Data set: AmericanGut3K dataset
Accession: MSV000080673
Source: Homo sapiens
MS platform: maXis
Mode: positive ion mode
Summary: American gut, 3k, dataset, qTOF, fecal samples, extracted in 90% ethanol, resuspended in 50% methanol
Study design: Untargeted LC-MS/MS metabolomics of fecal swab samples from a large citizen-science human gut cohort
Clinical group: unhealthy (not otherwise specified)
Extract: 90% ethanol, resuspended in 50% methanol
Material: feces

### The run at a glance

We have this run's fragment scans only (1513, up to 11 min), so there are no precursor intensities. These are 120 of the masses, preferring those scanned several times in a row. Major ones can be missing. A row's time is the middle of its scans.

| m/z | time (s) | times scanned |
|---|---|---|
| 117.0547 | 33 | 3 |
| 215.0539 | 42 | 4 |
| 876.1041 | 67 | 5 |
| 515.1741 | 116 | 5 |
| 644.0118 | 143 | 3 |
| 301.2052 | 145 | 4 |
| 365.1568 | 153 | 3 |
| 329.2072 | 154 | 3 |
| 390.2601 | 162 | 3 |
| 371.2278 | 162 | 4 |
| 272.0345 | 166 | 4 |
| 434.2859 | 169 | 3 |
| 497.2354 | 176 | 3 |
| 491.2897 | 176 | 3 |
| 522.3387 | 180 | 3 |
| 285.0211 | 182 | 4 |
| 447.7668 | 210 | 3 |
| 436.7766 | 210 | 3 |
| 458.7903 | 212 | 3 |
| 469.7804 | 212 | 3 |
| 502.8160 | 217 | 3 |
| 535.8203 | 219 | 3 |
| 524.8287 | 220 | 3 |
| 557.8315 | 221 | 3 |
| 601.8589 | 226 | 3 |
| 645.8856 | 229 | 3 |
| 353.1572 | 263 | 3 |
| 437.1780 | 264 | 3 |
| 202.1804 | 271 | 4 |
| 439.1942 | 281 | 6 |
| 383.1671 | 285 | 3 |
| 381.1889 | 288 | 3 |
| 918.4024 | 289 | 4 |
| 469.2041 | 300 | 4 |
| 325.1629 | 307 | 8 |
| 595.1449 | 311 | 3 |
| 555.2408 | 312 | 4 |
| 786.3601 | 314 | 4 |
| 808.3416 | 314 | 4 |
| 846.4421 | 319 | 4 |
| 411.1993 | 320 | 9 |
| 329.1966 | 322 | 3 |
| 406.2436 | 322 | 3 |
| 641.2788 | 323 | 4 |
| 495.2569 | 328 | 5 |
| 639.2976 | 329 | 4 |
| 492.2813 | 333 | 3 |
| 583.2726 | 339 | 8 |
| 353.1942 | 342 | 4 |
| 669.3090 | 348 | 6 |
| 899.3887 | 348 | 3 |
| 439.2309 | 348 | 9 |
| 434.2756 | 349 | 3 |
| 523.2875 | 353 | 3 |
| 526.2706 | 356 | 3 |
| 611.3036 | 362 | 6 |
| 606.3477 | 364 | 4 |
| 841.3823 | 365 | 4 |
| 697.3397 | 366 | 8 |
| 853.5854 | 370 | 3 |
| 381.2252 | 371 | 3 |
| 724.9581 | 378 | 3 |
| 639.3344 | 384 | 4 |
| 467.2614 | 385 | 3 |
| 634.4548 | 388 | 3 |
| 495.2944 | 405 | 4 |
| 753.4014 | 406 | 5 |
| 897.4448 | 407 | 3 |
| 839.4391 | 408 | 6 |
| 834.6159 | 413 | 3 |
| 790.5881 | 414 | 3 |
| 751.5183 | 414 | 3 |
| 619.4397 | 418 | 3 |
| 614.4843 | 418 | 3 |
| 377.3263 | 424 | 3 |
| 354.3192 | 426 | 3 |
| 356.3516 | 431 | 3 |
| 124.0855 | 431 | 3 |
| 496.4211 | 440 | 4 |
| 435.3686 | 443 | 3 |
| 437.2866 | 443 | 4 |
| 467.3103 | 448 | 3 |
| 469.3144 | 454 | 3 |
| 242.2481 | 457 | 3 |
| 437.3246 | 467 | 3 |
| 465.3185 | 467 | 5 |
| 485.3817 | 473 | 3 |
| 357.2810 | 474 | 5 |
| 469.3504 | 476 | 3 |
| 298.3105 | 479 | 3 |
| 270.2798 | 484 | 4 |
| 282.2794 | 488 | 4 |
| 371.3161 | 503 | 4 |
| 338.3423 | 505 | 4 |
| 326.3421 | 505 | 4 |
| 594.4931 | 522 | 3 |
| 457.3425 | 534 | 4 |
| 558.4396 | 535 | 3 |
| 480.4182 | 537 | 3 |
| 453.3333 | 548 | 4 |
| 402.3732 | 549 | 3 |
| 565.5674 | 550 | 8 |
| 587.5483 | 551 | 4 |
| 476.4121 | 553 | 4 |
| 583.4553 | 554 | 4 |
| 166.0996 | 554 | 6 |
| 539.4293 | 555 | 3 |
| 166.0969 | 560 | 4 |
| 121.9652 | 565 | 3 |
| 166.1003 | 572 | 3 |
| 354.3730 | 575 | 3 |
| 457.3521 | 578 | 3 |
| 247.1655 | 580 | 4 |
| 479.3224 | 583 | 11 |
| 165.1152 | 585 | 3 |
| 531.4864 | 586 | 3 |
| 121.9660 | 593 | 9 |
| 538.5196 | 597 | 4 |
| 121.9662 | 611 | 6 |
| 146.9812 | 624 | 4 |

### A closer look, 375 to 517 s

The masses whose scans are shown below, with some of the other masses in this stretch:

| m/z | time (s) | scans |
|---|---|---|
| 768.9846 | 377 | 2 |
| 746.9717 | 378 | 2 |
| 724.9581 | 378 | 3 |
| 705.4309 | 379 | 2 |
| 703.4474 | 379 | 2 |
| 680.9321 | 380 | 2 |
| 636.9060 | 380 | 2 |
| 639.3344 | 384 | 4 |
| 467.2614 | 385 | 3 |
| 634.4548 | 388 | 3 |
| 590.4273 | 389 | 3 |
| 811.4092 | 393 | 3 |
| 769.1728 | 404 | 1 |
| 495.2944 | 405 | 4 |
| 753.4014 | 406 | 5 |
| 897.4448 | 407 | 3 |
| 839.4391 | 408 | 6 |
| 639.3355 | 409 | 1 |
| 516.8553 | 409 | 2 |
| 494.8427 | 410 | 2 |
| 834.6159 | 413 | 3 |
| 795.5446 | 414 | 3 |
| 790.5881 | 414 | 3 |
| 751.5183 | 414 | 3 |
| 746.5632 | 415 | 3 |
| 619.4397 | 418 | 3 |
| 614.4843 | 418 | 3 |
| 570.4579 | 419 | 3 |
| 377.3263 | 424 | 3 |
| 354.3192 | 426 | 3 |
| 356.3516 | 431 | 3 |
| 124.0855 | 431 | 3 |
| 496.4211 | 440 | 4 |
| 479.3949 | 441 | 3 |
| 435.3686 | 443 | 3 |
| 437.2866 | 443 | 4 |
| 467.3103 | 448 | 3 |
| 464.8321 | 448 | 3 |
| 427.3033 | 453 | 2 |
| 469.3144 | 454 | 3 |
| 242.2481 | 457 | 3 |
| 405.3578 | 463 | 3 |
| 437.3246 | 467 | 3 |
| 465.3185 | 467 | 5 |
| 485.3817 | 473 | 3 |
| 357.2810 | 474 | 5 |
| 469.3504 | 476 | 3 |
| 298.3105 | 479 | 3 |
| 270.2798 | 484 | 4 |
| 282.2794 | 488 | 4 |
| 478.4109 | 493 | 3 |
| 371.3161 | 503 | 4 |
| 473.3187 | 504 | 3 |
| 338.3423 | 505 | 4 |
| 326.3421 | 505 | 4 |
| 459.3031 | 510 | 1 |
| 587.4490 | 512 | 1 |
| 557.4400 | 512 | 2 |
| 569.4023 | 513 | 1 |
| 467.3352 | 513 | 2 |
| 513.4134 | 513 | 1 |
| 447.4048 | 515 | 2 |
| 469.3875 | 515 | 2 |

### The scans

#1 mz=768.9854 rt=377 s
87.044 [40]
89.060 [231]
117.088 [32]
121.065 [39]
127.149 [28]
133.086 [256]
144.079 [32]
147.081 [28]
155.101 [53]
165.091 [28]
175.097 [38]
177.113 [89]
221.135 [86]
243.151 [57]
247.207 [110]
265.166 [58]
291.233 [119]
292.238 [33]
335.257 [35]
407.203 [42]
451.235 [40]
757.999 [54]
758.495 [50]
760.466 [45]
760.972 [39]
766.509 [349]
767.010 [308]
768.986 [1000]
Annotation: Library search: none. No formula scored well. By mass alone: 133.086 C6H13O3+, 127.149 C9H19+, 89.060 C4H9O2+, 87.044 C4H7O2+.

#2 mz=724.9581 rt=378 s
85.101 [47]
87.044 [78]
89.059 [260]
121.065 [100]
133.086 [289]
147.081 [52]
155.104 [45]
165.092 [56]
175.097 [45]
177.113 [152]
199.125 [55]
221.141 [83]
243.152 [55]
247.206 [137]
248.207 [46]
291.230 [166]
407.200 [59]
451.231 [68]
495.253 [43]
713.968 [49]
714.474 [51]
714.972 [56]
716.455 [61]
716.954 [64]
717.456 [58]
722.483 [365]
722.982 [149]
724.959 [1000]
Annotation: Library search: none. No formula scored well. By mass alone: 165.092 C10H13O2+, 133.086 C6H13O3+, 89.059 C4H9O2+, 87.044 C4H7O2+, 85.101 C6H13+.

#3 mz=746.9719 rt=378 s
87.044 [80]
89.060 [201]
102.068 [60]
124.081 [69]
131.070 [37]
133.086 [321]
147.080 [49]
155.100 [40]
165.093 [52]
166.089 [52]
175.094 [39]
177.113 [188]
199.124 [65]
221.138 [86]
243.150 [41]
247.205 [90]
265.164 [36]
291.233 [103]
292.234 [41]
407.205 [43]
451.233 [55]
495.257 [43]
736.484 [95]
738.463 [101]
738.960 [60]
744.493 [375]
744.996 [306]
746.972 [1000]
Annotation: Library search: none. No formula scored well. By mass alone: 131.070 C6H11O3+, 89.060 C4H9O2+, 87.044 C4H7O2+.

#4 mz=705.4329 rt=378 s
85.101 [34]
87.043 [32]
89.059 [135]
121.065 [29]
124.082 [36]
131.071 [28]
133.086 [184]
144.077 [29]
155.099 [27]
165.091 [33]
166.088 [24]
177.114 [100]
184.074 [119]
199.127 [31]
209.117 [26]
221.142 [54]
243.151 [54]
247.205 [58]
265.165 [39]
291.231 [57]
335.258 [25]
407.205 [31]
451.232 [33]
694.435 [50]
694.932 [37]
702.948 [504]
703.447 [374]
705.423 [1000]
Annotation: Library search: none. No formula scored well. By mass alone: 133.086 C6H13O3+, 131.071 C6H11O3+, 89.059 C4H9O2+, 87.043 C4H7O2+, 85.101 C6H13+.

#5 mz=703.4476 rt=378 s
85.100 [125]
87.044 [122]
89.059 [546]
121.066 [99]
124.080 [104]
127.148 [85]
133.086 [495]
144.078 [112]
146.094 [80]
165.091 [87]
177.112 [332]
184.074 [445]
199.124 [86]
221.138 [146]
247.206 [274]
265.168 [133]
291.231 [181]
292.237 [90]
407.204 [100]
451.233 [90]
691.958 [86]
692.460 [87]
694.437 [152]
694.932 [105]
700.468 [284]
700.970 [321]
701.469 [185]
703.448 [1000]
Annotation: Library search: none. No formula scored well. By mass alone: 127.148 C9H19+, 89.059 C4H9O2+, 87.044 C4H7O2+, 85.100 C6H13+.

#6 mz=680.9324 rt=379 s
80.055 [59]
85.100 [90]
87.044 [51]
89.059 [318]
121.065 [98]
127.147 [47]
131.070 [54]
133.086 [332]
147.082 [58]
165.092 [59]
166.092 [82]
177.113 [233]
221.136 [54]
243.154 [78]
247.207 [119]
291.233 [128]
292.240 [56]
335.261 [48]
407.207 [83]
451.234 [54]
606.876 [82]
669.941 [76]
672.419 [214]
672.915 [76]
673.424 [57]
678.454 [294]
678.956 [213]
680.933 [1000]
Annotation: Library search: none. No formula scored well. By mass alone: 127.147 C9H19+, 89.059 C4H9O2+, 87.044 C4H7O2+, 85.100 C6H13+.

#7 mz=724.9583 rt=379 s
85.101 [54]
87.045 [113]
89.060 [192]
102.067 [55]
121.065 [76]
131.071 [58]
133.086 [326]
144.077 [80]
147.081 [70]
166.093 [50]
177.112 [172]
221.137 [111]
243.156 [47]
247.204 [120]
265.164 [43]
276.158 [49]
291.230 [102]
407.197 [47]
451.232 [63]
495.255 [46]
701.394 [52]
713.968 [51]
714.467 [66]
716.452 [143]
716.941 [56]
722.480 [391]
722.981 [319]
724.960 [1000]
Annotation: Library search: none. No formula scored well. By mass alone: 133.086 C6H13O3+, 131.071 C6H11O3+, 121.065 C8H9O+, 89.060 C4H9O2+, 87.045 C4H7O2+, 85.101 C6H13+.

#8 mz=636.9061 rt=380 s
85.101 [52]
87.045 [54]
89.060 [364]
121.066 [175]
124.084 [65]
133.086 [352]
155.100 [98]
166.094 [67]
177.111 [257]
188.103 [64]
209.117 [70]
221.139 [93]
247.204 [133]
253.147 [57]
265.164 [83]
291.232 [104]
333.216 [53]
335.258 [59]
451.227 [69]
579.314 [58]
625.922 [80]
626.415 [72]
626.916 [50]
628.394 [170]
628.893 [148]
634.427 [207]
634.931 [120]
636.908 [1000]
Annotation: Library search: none. No formula scored well. By mass alone: 89.060 C4H9O2+, 87.045 C4H7O2+, 85.101 C6H13+.

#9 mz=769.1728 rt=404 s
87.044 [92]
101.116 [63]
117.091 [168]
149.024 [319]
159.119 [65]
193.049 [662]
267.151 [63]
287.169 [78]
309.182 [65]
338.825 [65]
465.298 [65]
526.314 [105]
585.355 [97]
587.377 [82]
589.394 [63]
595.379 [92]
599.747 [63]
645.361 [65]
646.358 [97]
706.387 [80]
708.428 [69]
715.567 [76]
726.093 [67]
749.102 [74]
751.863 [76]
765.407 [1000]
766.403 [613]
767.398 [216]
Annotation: Tentative composition C40H33O16+. Some main peaks are unassigned, so the spectrum may be mixed.

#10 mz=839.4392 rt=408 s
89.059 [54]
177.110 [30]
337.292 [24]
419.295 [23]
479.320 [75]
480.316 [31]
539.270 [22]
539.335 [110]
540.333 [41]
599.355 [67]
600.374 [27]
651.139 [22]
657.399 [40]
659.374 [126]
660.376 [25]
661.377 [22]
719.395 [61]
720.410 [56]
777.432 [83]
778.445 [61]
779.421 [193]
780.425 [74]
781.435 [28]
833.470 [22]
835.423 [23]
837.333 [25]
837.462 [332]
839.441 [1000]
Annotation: Tentative composition C41H68NaO16+. This scan alone may not settle the call.
Peak formulas, by exact mass:
89.059 C4H9O2+
419.295 C29H39O2+
479.320 C24H47O9+
539.335 C31H48NaO6+
599.355 C33H52NaO8+
659.374 C35H56NaO10+
720.410 C39H60O12+•
778.445 C40H67NaO13+•
839.441 precursor

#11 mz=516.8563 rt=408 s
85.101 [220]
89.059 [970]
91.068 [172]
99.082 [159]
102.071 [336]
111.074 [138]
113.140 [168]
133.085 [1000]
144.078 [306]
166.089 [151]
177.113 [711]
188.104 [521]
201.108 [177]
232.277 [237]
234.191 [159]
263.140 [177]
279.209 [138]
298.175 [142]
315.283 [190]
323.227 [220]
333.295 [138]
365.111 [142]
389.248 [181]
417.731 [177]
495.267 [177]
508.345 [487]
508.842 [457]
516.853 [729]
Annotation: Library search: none. No formula scored well. By mass alone: 89.059 C4H9O2+, 85.101 C6H13+.

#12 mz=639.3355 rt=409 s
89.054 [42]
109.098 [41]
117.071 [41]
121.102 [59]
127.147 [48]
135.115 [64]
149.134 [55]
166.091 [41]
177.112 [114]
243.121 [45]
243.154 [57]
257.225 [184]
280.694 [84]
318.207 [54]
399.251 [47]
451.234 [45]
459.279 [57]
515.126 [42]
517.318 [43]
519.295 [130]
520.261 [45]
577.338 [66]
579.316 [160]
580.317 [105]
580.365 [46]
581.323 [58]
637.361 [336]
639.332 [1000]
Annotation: Tentative composition C31H52NaO12+. This scan alone may not settle the call.
Peak formulas, by exact mass:
117.071 C9H9+
121.102 C9H13+
177.112 C8H17O4+
257.225 C19H29+
399.251 C23H36NaO4+
451.234 C24H35O8+
459.279 C20H43O11+
520.261 C26H41NaO9+•
580.317 C29H49NaO10+•
639.332 precursor

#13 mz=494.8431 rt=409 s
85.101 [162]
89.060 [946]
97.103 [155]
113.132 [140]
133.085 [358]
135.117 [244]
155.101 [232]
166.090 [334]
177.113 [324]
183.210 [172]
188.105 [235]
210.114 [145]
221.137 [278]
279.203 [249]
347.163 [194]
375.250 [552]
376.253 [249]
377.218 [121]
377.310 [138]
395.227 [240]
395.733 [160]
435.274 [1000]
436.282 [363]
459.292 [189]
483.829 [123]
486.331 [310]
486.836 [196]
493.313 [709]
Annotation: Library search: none. No formula scored well. By mass alone: 135.117 C10H15+, 113.132 C8H17+, 89.060 C4H9O2+, 85.101 C6H13+.

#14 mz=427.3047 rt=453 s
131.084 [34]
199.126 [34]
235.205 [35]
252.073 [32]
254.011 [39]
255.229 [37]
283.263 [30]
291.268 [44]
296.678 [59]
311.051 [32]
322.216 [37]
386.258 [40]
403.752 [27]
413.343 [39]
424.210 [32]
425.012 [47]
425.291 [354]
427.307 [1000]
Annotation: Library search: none. Candidate ion formulas, none certain: C24H43O6+, score 0.14.

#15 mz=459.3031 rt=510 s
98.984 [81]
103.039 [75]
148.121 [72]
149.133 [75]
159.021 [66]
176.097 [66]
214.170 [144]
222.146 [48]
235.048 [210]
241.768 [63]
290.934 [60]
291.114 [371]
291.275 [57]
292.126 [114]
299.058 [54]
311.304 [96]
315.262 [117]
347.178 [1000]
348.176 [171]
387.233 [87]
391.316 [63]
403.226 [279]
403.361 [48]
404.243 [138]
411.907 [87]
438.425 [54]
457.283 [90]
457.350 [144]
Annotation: Likely formula C28H43O3P ([M+H]+, ion C28H44O3P+). This scan alone may not settle the call.
Chance of each structure for C28H43O3P [M+H]+:
bis(2,4-ditert-butylphenyl) hydrogen phosphite, CC(C)(C)c1ccc(OP(O)Oc2ccc(C(C)(C)C)cc2C(C)(C)C)c(C(C)(C)C)c1: 38%
not listed: 62%
Peak formulas, by exact mass:
149.133 C11H17+
214.170 C16H22+•
291.114 C16H20O3P+
347.178 C20H28O3P+

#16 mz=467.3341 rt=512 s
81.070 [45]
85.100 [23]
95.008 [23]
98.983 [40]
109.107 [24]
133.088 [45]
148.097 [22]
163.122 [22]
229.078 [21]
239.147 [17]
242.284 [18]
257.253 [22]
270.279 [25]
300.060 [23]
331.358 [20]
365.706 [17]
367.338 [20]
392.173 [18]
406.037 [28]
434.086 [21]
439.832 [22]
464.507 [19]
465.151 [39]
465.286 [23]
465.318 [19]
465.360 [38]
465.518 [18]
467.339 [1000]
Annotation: Tentative composition C27H47O6+. This scan alone may not settle the call.

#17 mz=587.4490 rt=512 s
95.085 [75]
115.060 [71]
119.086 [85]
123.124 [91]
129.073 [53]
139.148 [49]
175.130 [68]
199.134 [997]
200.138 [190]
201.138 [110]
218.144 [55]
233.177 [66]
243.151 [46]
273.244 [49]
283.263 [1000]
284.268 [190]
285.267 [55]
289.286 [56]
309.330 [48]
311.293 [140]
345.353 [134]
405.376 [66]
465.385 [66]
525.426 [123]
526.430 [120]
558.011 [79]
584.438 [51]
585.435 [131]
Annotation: Tentative composition C33H63O8+. This scan alone may not settle the call.

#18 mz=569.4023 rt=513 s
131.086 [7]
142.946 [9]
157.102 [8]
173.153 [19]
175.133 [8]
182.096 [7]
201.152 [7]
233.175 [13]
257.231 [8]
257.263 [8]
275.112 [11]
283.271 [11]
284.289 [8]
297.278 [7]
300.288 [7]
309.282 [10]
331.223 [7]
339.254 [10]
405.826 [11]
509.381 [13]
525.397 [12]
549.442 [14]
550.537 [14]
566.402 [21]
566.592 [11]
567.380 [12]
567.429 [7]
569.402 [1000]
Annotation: Tentative composition C30H58NaO8+. This scan alone may not settle the call.

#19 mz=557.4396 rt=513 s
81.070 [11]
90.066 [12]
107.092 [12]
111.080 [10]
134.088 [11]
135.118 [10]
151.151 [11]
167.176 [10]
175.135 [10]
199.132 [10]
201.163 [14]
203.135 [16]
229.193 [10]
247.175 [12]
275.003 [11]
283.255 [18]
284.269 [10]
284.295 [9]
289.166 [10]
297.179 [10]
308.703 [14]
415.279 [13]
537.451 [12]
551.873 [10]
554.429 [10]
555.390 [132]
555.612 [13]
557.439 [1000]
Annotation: Tentative composition C30H62NaO7+. This ion alone may not settle the call.

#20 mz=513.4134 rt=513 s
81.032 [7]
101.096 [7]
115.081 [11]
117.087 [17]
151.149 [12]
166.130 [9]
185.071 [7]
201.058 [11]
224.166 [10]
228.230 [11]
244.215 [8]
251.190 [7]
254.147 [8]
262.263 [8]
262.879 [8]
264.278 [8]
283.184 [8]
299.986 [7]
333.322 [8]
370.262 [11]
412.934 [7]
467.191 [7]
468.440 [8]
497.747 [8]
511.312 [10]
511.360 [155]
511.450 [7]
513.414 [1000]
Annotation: Tentative composition C28H58NaO6+. This ion alone may not settle the call.

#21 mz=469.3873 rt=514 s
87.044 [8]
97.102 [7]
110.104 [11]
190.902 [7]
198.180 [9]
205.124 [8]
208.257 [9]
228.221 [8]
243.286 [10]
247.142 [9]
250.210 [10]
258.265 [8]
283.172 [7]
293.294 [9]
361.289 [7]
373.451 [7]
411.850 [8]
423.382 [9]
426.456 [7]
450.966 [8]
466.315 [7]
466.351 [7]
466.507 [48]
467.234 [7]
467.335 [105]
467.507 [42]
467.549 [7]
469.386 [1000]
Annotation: Tentative composition C26H54NaO5+. This ion alone may not settle the call.

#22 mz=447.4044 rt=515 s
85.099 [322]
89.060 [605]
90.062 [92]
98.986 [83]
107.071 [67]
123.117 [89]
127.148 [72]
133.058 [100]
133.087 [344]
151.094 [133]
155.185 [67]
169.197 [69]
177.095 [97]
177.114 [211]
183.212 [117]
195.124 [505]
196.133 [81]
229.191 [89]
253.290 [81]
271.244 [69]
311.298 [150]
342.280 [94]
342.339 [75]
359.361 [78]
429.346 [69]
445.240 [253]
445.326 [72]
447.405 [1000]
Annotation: Ion formula C26H55O5+; adduct and structure open. This scan alone may not settle the call.

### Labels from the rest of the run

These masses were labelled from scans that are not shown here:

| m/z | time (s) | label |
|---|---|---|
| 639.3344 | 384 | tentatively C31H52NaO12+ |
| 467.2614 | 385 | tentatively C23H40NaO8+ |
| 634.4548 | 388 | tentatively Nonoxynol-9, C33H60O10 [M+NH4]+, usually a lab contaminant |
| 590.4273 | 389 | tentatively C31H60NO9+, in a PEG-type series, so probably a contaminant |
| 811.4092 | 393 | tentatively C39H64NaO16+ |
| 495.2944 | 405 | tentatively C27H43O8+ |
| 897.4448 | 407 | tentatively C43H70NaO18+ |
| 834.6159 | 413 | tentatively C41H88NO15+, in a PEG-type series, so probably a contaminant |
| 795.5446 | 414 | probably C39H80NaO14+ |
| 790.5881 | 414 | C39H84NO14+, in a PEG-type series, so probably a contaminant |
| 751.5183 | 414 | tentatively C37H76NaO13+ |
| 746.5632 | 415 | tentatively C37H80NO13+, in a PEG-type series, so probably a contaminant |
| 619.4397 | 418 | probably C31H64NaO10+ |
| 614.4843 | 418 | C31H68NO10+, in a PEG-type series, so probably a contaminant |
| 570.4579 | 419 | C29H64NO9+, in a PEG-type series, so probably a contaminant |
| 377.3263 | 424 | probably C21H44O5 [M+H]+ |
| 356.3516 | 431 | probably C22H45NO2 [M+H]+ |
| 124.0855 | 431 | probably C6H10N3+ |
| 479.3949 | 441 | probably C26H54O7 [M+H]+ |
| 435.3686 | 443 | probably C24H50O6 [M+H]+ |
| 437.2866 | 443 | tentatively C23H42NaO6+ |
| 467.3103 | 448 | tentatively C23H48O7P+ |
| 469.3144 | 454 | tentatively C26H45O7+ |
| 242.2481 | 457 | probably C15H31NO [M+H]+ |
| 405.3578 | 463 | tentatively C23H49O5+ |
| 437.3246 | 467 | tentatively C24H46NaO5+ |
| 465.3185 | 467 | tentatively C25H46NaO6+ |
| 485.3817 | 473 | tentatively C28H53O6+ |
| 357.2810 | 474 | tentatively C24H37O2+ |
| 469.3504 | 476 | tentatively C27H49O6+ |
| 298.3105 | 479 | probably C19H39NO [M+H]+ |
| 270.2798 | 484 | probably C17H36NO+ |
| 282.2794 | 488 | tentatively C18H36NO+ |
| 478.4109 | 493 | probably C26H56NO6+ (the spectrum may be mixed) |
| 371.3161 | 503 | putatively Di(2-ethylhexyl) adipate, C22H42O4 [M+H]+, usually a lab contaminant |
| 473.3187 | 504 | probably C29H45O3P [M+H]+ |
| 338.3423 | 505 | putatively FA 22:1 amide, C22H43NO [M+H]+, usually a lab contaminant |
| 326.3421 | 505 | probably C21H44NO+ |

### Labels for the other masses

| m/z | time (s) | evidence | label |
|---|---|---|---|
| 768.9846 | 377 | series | likely a PEG-type polymer or detergent, in a series 44.026 Da apart in neutral mass |
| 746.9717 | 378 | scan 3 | unknown |
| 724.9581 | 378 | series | likely a PEG-type polymer or detergent, in a series 44.026 Da apart in neutral mass |
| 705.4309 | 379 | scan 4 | unknown |
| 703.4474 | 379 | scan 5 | unknown |
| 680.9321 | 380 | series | likely a PEG-type polymer or detergent, in a series 44.026 Da apart in neutral mass |
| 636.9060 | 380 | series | likely a PEG-type polymer or detergent, in a series 44.026 Da apart in neutral mass |
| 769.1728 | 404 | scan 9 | tentatively C40H33O16+ (the spectrum may be mixed) |
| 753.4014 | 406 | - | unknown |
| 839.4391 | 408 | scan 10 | tentatively C41H68NaO16+ |
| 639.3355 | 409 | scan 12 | tentatively C31H52NaO12+ |
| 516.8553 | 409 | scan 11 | unknown |
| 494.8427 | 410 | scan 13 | unknown |
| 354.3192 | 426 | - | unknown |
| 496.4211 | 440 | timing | probably [M+NH4]+ of the molecule that gives 479.3949 (C26H54O7) |
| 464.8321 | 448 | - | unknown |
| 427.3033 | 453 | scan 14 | unknown |
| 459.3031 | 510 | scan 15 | probably C28H43O3P [M+H]+ |
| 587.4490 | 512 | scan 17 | tentatively C33H63O8+ |
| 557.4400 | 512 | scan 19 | tentatively C30H62NaO7+ |
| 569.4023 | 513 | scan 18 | tentatively C30H58NaO8+ |
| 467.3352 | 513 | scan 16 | tentatively C27H47O6+ |
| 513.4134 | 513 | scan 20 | tentatively C28H58NaO6+ |
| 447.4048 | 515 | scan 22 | probably C26H55O5+ |
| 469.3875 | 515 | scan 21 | tentatively C26H54NaO5+ |

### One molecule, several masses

- At 441 s, 2 masses probably come from one molecule, C26H54O7: 479.3949 [M+H]+ and 496.4211 [M+NH4]+.